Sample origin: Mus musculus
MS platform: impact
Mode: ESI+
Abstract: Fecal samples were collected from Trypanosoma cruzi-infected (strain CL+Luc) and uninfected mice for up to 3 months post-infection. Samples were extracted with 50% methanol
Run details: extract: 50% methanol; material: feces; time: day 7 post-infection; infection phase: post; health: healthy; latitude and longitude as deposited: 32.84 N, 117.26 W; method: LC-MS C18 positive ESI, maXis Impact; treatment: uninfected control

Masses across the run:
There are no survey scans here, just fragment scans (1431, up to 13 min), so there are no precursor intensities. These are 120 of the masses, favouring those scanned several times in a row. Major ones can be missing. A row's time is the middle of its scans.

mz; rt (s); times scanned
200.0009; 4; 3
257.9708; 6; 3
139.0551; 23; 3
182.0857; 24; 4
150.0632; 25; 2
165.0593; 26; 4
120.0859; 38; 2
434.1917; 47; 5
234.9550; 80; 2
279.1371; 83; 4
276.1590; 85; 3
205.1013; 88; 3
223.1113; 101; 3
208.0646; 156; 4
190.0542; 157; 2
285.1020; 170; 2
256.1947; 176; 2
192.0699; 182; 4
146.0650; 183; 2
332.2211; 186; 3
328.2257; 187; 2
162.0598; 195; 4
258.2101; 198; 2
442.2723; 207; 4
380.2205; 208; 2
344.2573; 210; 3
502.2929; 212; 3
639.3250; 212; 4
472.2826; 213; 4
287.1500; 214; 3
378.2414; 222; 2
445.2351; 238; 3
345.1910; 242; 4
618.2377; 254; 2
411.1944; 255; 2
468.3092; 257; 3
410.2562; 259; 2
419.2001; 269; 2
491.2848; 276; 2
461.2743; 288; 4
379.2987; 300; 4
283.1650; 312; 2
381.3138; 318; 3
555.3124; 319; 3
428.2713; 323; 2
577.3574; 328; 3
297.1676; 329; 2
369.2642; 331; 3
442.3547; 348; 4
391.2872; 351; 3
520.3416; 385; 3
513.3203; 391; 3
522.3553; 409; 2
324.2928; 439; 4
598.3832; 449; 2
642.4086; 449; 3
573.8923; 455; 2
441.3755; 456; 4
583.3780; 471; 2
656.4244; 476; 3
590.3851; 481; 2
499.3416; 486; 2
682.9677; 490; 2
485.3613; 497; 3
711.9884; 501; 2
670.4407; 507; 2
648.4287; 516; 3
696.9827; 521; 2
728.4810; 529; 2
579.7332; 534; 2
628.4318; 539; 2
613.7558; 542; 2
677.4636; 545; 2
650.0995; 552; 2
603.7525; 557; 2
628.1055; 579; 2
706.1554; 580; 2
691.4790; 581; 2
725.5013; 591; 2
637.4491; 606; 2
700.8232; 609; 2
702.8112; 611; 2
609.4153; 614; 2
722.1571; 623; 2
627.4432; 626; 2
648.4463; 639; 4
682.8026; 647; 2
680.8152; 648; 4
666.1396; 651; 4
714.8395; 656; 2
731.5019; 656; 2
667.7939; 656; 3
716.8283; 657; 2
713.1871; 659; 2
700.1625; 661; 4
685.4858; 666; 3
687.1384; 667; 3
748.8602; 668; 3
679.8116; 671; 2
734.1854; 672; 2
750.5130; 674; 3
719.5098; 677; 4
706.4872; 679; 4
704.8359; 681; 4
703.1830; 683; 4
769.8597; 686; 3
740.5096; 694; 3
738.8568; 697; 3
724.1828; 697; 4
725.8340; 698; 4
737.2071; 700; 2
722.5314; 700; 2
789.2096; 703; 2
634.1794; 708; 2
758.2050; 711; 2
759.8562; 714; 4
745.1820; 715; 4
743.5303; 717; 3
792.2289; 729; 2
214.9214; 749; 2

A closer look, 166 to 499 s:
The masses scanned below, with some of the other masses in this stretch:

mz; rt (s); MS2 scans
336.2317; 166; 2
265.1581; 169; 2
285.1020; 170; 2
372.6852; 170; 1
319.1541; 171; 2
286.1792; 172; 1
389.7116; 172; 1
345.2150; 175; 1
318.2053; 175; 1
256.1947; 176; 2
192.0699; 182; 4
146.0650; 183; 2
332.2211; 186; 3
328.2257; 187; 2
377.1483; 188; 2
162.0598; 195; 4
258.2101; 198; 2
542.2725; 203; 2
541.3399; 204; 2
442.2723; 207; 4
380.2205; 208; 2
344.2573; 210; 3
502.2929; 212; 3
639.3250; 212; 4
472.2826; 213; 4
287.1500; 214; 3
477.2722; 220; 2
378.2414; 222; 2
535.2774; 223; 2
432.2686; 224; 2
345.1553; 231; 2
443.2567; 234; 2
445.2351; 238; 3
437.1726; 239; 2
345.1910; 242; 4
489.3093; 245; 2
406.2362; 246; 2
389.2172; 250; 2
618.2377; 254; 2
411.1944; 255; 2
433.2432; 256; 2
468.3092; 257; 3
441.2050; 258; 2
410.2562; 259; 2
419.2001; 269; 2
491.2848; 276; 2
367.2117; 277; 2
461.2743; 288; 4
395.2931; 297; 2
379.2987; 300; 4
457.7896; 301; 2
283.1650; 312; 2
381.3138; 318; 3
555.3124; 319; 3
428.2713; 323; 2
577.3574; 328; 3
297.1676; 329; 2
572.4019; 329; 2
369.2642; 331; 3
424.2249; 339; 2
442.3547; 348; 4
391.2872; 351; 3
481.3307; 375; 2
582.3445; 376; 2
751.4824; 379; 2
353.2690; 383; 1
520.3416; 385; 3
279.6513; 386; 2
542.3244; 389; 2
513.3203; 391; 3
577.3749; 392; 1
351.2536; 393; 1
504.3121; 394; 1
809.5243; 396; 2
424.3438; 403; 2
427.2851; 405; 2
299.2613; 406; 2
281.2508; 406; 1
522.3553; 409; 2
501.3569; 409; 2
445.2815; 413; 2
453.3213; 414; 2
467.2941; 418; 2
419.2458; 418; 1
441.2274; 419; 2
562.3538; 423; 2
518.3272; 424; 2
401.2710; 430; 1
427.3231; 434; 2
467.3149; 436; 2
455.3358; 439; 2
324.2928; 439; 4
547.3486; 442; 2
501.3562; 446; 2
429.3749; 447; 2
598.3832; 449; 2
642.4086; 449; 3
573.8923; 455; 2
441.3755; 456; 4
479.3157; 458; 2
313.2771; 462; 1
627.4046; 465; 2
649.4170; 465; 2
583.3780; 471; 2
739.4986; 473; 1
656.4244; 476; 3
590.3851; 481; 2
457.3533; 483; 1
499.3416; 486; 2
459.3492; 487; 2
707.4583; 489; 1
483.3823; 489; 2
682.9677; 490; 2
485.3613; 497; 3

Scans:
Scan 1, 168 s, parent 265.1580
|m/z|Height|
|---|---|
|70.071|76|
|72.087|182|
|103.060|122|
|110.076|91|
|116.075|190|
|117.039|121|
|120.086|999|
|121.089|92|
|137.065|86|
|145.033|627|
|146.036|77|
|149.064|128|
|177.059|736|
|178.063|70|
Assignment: Ion C14H21N2O3+, likely [M+H]+ of C14H20N2O3; structure open. Much of the strong signal is not assigned to this ion.

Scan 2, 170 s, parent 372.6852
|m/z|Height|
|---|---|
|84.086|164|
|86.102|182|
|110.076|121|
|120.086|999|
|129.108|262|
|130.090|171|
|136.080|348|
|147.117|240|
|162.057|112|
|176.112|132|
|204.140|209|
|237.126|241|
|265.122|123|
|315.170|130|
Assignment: Unknown.

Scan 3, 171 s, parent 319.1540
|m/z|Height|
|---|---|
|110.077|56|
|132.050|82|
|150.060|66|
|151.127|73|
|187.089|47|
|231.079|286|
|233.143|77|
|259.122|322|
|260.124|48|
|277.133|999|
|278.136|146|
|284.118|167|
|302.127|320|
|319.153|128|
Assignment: Tentative composition C14H19N6O3+. A better scan would help confirm this. Estimated probability 0.72.
Annotated peaks: 187.089 C11H11N2O+ | 231.079 C12H11N2O3+ (C2H8N4 lost) | 233.143 C12H17N4O+ (C2H2N2O2 lost) | 259.122 C13H15N4O2+ (CH4N2O lost) | 277.133 C13H17N4O3+ (CH2N2 lost) | 284.118 C14H14N5O2+ (H2O + NH3 lost) | 302.127 C14H16N5O3+ (NH3 lost) | 319.153 precursor

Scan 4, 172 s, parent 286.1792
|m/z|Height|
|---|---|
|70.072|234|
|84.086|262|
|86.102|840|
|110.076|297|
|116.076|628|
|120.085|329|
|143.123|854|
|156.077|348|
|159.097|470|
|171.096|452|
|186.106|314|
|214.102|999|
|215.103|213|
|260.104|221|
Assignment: Ion C13H24N3O4+, likely [M+H]+ of C13H23N3O4; structure open. Much of the strong signal is not assigned to this ion.

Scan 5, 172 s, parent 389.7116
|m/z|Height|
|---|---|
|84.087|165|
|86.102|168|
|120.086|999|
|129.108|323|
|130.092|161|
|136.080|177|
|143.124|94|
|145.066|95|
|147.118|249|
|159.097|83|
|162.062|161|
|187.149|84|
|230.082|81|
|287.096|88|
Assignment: Small ions: 147.118 C11H15+.

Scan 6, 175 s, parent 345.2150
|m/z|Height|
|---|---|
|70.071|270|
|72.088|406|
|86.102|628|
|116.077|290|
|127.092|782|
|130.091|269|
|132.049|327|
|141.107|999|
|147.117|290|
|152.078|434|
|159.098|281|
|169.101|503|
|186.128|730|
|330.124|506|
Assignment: Tentative composition C15H29N4O5+. A better scan would help confirm this. Much of the strong signal is not assigned to this ion.

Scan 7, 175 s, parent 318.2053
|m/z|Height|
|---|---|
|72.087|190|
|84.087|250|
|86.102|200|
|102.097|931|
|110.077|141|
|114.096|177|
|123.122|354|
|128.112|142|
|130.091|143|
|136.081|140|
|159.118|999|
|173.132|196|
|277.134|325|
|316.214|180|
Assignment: Tentative composition C14H28N3O5+. A better scan would help confirm this. Much of the strong signal is not assigned to this ion.

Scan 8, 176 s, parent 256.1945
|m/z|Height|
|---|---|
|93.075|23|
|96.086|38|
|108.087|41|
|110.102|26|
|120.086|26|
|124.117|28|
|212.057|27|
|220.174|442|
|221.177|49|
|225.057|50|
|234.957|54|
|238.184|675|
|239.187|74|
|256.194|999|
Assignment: Tentative composition C14H26NO3+. A better scan would help confirm this.

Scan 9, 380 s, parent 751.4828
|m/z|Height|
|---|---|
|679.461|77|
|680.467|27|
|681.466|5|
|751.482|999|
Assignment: Tentative composition C36H72NaO14+. This ion alone may not settle the call. Estimated probability 0.80.

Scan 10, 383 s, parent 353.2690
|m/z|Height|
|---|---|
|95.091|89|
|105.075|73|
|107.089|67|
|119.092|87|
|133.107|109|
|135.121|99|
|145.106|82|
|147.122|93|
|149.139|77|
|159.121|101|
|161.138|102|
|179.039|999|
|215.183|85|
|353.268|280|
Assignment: Tentative composition C21H37O4+. A better scan would help confirm this. Much of the strong signal is not assigned to this ion.

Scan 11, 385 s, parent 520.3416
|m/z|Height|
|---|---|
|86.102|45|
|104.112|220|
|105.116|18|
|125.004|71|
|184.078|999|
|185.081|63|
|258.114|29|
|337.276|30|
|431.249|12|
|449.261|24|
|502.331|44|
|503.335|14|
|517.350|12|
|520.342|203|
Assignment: C26H50NO7P, seen as [M+H]+: LPC 18:2.
Annotated peaks: 184.078 C12H10NO+ | 502.331 C26H49NO6P+ (H2O lost) | 520.342 precursor

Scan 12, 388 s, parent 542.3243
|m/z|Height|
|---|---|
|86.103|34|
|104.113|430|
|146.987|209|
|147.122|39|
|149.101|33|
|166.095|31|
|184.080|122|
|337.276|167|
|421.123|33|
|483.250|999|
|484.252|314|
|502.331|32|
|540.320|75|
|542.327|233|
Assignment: Comes out with scan 11, and together they fit one molecule, C26H50NO7P, as [M+H]+ there and [M+Na]+ here. Tentatively the lipid LPC 18:2 (C26H50NO7P, [M+Na]+). A better scan would help confirm this. Estimated probability 0.67.
Annotated peaks: 483.250 C23H41NaO7P+ (C3H9N lost) | 542.327 precursor

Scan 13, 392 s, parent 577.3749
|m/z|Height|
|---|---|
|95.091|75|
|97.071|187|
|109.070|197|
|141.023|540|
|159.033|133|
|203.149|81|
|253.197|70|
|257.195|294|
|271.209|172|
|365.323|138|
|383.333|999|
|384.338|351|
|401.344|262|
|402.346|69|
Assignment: Ion C33H53O8+, likely [M+H]+ of C33H52O8; structure open. Estimated probability 0.86.
Annotated peaks: 253.197 C19H25+ | 271.209 C19H27O+ | 365.323 C27H41+ | 383.333 C27H43O+ | 401.344 C27H45O2+

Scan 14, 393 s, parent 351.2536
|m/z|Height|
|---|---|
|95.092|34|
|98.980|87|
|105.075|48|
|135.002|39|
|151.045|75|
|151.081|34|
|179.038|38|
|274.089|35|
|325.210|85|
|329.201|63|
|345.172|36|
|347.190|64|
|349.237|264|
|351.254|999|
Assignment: The ion is C19H36NaO4+. This ion alone may not settle the call.

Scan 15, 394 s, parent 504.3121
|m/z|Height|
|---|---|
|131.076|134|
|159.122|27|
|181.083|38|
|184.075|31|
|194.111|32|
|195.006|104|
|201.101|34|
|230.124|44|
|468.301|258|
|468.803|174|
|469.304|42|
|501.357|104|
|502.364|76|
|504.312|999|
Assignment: Tentative composition C25H47NO7P+. Possibly formed in the source.

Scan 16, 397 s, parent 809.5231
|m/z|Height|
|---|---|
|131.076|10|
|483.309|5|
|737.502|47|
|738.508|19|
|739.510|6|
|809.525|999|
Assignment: Tentative composition C39H78NaO15+. This ion alone may not settle the call. Estimated probability 0.69.

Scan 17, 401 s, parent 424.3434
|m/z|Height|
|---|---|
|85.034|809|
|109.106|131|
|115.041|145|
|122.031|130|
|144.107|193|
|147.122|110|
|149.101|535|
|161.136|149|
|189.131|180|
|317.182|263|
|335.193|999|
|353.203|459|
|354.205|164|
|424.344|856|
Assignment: Tentative composition C25H46NO4+. Much of the strong signal is not assigned to this ion.

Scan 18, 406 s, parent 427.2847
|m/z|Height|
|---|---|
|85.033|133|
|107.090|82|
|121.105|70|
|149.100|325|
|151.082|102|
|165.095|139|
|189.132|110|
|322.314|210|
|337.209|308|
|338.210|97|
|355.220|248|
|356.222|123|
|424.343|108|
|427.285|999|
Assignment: Tentative composition C25H40NaO4+. This ion alone may not settle the call. Much of the strong signal is not assigned to this ion.

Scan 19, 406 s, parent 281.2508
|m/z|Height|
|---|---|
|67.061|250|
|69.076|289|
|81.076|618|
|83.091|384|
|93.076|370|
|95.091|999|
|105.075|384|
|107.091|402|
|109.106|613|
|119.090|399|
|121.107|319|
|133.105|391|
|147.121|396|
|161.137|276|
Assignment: Tentative composition C18H33O2+. A better scan would help confirm this. Much of the strong signal is not assigned to this ion.

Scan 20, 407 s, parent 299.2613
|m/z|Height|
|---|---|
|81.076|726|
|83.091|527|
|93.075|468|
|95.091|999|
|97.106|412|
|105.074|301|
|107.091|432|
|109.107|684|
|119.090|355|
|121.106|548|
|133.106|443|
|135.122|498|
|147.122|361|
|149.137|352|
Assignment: The ion is C18H35O3+. A better scan would help confirm this. Much of the strong signal is not assigned to this ion.

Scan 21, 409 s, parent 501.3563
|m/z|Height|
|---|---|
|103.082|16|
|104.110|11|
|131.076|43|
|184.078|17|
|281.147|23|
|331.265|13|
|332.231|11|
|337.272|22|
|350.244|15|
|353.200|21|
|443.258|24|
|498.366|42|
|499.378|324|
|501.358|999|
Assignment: Tentative composition C29H50NaO5+. This ion alone may not settle the call.

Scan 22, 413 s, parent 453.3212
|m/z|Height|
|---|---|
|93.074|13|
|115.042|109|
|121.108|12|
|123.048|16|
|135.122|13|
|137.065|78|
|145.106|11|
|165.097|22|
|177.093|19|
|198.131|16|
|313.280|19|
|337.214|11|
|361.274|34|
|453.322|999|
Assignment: The ion is C24H46NaO6+. A better scan would help confirm this.

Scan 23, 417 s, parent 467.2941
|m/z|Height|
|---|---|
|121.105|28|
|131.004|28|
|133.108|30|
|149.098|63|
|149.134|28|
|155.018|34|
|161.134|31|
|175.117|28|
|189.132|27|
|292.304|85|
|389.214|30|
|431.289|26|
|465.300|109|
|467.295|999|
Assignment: Small ions: 161.134 C12H17+, 149.134 C11H17+.

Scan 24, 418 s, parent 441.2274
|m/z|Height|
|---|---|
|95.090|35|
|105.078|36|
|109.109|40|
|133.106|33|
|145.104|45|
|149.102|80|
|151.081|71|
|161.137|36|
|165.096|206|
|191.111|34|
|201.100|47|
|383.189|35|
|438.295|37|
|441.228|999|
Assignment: The ion is C24H34NaO6+. A better scan would help confirm this.

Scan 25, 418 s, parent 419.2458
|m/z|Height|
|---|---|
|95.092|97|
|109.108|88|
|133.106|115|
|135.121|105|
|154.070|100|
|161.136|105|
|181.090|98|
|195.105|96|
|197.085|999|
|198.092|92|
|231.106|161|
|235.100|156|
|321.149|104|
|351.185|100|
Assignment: Tentative composition C24H35O6+. A better scan would help confirm this. Much of the strong signal is not assigned to this ion.

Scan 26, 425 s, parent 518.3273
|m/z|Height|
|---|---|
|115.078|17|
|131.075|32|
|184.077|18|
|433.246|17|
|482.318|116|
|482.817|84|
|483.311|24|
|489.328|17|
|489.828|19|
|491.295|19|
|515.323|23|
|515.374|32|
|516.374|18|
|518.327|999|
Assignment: Tentative composition C26H49NO7P+. A better scan would help confirm this.

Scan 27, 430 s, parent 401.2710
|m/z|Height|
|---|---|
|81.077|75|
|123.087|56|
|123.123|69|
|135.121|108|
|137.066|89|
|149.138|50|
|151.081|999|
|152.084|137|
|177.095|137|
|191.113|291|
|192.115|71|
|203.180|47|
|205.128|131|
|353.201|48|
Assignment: Tentative composition C25H37O4+. Much of the strong signal is not assigned to this ion.

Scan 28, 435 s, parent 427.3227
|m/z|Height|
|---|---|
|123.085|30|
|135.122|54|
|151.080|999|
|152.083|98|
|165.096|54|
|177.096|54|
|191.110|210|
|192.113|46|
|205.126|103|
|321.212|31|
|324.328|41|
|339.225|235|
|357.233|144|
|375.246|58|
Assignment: Ion C28H43O3+, likely [M+H]+ of C28H42O3; structure open. Much of the strong signal is not assigned to this ion.

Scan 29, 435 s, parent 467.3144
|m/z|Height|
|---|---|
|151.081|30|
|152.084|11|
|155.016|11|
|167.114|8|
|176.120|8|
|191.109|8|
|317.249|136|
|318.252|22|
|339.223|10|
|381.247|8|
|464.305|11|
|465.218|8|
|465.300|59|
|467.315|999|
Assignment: Tentative composition C28H44NaO4+. A better scan would help confirm this. Estimated probability 0.77.
Annotated peaks: 191.109 C12H15O2+ | 467.315 precursor

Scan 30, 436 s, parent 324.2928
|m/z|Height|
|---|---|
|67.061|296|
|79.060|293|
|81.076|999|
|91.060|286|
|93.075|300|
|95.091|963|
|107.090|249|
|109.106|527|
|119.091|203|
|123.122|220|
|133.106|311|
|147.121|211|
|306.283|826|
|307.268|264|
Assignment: Tentative composition C20H38NO2+. A better scan would help confirm this. Much of the strong signal is not assigned to this ion.

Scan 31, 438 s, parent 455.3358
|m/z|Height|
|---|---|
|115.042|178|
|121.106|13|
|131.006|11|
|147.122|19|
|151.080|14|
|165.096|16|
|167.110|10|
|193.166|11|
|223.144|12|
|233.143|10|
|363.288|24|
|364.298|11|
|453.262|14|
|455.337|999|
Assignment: The ion is C24H48NaO6+. A better scan would help confirm this.

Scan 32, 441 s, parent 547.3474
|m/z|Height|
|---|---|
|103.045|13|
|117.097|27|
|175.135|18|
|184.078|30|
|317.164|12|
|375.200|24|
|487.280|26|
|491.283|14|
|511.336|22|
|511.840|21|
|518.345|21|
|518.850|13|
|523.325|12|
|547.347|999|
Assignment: Losses from the precursor: C4H8 to 491.283.

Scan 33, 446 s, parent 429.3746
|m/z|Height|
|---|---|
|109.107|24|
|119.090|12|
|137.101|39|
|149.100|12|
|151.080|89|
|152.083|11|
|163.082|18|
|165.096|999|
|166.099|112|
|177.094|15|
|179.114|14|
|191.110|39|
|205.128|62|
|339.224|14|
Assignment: Tentative composition C29H49O2+. A better scan would help confirm this. Much of the strong signal is not assigned to this ion.

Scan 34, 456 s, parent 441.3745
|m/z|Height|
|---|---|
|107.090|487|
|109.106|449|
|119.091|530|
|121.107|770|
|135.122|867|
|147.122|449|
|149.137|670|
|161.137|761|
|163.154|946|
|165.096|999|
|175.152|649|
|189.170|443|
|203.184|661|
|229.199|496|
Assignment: The ion is C30H49O2+. A better scan would help confirm this. Much of the strong signal is not assigned to this ion.

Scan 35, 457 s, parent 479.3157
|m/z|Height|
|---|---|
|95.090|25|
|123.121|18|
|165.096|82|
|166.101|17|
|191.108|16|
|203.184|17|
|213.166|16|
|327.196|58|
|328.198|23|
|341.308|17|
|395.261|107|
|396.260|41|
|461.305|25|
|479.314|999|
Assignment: Ion C29H44NaO4+, likely [M+Na]+ of C29H44O4; structure open. Estimated probability 0.75.
Structure candidates for C29H44O4 [M+Na]+, most likely first: CC(C)=CC(O)C(O)C(C)=CCCC(C)=CCCC1(C)CCc2c(C)c(O)c(C)c(C)c2O1 (in silico), p=8% | CC(=CCCC(C)=CCCC1(C)CCc2c(C)c(O)c(C)c(C)c2O1)CCC=C(CO)CO, p=4% | other, p=88%
Annotated peaks: 191.108 C12H15O2+ | 213.166 C16H21+ | 341.308 C21H41O3+ | 461.305 C29H42NaO3+ (H2O lost) | 479.314 precursor

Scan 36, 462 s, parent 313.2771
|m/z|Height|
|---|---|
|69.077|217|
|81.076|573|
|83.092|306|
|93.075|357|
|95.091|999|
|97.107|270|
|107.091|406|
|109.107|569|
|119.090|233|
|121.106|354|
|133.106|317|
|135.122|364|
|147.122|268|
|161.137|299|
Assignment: Tentative composition C19H37O3+. A better scan would help confirm this. Much of the strong signal is not assigned to this ion.

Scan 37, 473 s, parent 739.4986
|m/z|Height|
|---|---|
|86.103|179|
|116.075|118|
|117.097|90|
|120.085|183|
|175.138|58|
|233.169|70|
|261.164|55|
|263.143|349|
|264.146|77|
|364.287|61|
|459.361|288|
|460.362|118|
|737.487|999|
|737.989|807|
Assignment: Tentative composition C42H67N4O7+. A better scan would help confirm this.

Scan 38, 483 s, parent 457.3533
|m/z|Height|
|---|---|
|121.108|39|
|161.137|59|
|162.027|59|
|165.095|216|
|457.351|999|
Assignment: Tentative composition C26H49O6+. A better scan would help confirm this.

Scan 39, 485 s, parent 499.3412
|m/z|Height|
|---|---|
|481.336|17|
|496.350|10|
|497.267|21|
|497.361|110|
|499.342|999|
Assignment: Tentative composition C29H48NaO5+. A better scan would help confirm this.

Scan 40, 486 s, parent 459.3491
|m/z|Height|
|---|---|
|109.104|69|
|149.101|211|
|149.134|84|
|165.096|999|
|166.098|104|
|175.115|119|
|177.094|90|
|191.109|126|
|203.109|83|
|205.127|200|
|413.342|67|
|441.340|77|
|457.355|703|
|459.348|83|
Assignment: The ion is C29H47O4+. A better scan would help confirm this. Much of the strong signal is not assigned to this ion.

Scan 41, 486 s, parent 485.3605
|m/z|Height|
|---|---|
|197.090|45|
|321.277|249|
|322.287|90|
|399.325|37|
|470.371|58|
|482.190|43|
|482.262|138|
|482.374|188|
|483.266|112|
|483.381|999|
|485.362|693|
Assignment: Tentative composition C29H50NaO4+. This ion alone may not settle the call. Much of the strong signal is not assigned to this ion.

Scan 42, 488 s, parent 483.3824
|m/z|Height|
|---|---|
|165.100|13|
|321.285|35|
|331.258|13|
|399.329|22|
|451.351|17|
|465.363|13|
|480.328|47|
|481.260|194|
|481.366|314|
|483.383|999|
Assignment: Tentative composition C30H52NaO3+. A better scan would help confirm this.

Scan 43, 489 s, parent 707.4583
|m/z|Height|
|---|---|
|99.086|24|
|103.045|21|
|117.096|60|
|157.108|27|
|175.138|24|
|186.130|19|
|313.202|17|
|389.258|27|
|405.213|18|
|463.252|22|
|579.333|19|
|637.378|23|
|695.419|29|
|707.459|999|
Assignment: Tentative composition C34H68NaO13+. A better scan would help confirm this.

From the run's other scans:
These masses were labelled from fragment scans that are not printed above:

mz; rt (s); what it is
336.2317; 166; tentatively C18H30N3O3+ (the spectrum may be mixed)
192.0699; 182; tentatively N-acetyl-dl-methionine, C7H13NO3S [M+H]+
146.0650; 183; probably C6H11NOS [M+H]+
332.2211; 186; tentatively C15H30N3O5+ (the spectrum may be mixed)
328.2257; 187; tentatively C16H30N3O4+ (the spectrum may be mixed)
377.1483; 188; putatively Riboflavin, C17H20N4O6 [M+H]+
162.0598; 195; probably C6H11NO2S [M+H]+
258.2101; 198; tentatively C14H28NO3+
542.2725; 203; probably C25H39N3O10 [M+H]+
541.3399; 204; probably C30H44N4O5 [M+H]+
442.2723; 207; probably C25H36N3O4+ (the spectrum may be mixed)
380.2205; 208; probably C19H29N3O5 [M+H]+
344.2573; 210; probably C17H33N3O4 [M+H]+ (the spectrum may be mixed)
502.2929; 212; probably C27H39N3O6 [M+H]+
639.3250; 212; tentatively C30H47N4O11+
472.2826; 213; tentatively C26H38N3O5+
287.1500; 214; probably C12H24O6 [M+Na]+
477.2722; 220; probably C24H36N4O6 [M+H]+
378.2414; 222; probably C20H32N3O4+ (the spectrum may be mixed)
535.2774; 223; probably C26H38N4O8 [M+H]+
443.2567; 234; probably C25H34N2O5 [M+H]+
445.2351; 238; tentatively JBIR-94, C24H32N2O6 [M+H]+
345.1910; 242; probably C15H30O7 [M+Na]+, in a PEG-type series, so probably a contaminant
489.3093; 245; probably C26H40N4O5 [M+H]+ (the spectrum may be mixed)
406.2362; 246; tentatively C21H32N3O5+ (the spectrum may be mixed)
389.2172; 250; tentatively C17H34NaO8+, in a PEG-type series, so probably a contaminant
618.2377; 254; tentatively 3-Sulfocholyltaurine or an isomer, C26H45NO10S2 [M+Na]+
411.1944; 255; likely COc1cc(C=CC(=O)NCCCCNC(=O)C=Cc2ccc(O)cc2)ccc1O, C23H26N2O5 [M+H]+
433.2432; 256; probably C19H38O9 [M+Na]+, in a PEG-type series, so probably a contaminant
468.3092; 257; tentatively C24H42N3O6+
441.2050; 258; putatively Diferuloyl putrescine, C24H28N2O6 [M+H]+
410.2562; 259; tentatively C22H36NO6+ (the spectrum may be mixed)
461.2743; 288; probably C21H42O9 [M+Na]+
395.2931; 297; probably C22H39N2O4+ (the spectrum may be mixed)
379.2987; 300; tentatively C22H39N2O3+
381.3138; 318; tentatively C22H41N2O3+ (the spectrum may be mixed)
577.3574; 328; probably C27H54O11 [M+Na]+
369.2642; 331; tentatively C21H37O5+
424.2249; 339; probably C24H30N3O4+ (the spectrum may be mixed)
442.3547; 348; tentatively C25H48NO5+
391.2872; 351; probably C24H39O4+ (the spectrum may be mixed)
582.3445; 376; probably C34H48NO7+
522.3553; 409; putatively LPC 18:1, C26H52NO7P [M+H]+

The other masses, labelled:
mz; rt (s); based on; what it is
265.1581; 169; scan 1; probably C14H20N2O3 [M+H]+ (the spectrum may be mixed)
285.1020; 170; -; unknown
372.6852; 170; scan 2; unknown
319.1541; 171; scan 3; tentatively C14H19N6O3+
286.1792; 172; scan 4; probably C13H23N3O4 [M+H]+ (the spectrum may be mixed)
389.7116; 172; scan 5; unknown
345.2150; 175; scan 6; tentatively C15H29N4O5+ (the spectrum may be mixed)
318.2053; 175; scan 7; tentatively C14H28N3O5+ (the spectrum may be mixed)
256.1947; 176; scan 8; tentatively C14H26NO3+
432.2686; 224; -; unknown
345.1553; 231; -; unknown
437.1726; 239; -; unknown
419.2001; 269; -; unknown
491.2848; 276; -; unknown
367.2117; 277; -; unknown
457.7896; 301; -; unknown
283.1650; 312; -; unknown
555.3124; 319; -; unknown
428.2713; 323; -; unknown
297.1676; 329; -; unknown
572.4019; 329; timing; probably [M+NH4]+ of the molecule that gives 577.3574 (C27H54O11)
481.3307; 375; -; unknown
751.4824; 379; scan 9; tentatively C36H72NaO14+
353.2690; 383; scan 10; tentatively C21H37O4+ (the spectrum may be mixed)
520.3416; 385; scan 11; putatively LPC 18:2, C26H50NO7P [M+H]+
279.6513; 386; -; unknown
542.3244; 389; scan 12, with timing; probably [M+Na]+ of the molecule that gives 520.3416 (putatively LPC 18:2)
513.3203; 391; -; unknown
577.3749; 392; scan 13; probably C33H52O8 [M+H]+
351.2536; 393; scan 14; probably C19H36NaO4+
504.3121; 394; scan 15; tentatively C25H47NO7P+
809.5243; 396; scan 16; tentatively C39H78NaO15+
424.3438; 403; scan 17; tentatively C25H46NO4+ (the spectrum may be mixed)
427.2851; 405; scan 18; tentatively C25H40NaO4+ (the spectrum may be mixed)
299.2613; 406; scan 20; probably C18H35O3+ (the spectrum may be mixed)
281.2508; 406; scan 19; tentatively C18H33O2+ (the spectrum may be mixed)
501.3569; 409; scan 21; tentatively C29H50NaO5+
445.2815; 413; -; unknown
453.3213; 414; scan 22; probably C24H46NaO6+
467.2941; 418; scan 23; unknown
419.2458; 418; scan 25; tentatively C24H35O6+ (the spectrum may be mixed)
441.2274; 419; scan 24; probably C24H34NaO6+
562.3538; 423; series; probably a PEG-type polymer or detergent, one of a series 44.026 Da apart in neutral mass
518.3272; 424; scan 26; tentatively C26H49NO7P+, in a PEG-type series, so probably a contaminant
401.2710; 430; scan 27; tentatively C25H37O4+ (the spectrum may be mixed)
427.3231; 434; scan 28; probably C28H42O3 [M+H]+ (the spectrum may be mixed)
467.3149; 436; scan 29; tentatively C28H44NaO4+
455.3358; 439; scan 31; probably C24H48NaO6+
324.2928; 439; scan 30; tentatively C20H38NO2+ (the spectrum may be mixed)
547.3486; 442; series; probably a PEG-type polymer or detergent, one of a series 44.026 Da apart in neutral mass
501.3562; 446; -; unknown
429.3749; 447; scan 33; tentatively C29H49O2+ (the spectrum may be mixed)
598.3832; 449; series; probably a PEG-type polymer or detergent, one of a series 44.026 Da apart in neutral mass
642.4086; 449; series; probably a PEG-type polymer or detergent, one of a series 44.026 Da apart in neutral mass
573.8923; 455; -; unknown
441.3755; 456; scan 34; probably C30H49O2+ (the spectrum may be mixed)
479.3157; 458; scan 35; probably C29H44O4 [M+Na]+
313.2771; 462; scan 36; tentatively C19H37O3+ (the spectrum may be mixed)
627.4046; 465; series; probably a PEG-type polymer or detergent, one of a series 44.026 Da apart in neutral mass
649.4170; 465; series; probably a PEG-type polymer or detergent, one of a series 44.026 Da apart in neutral mass
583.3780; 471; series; probably a PEG-type polymer or detergent, one of a series 44.026 Da apart in neutral mass
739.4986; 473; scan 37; tentatively C42H67N4O7+
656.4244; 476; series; probably a PEG-type polymer or detergent, one of a series 44.026 Da apart in neutral mass
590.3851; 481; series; probably a PEG-type polymer or detergent, one of a series 44.026 Da apart in neutral mass
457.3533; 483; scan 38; tentatively C26H49O6+
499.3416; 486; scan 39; tentatively C29H48NaO5+
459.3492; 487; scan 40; probably C29H47O4+ (the spectrum may be mixed)
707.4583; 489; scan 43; tentatively C34H68NaO13+
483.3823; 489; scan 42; tentatively C30H52NaO3+
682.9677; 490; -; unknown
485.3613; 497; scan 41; tentatively C29H50NaO4+ (the spectrum may be mixed)

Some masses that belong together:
- At 328 s, 2 masses probably come from one molecule, C27H54O11: 577.3574 [M+Na]+ and 572.4019 [M+NH4]+.
- At 385 s, 2 masses probably come from one molecule, putatively LPC 18:2 (C26H50NO7P): 520.3416 [M+H]+ and 542.3244 [M+Na]+.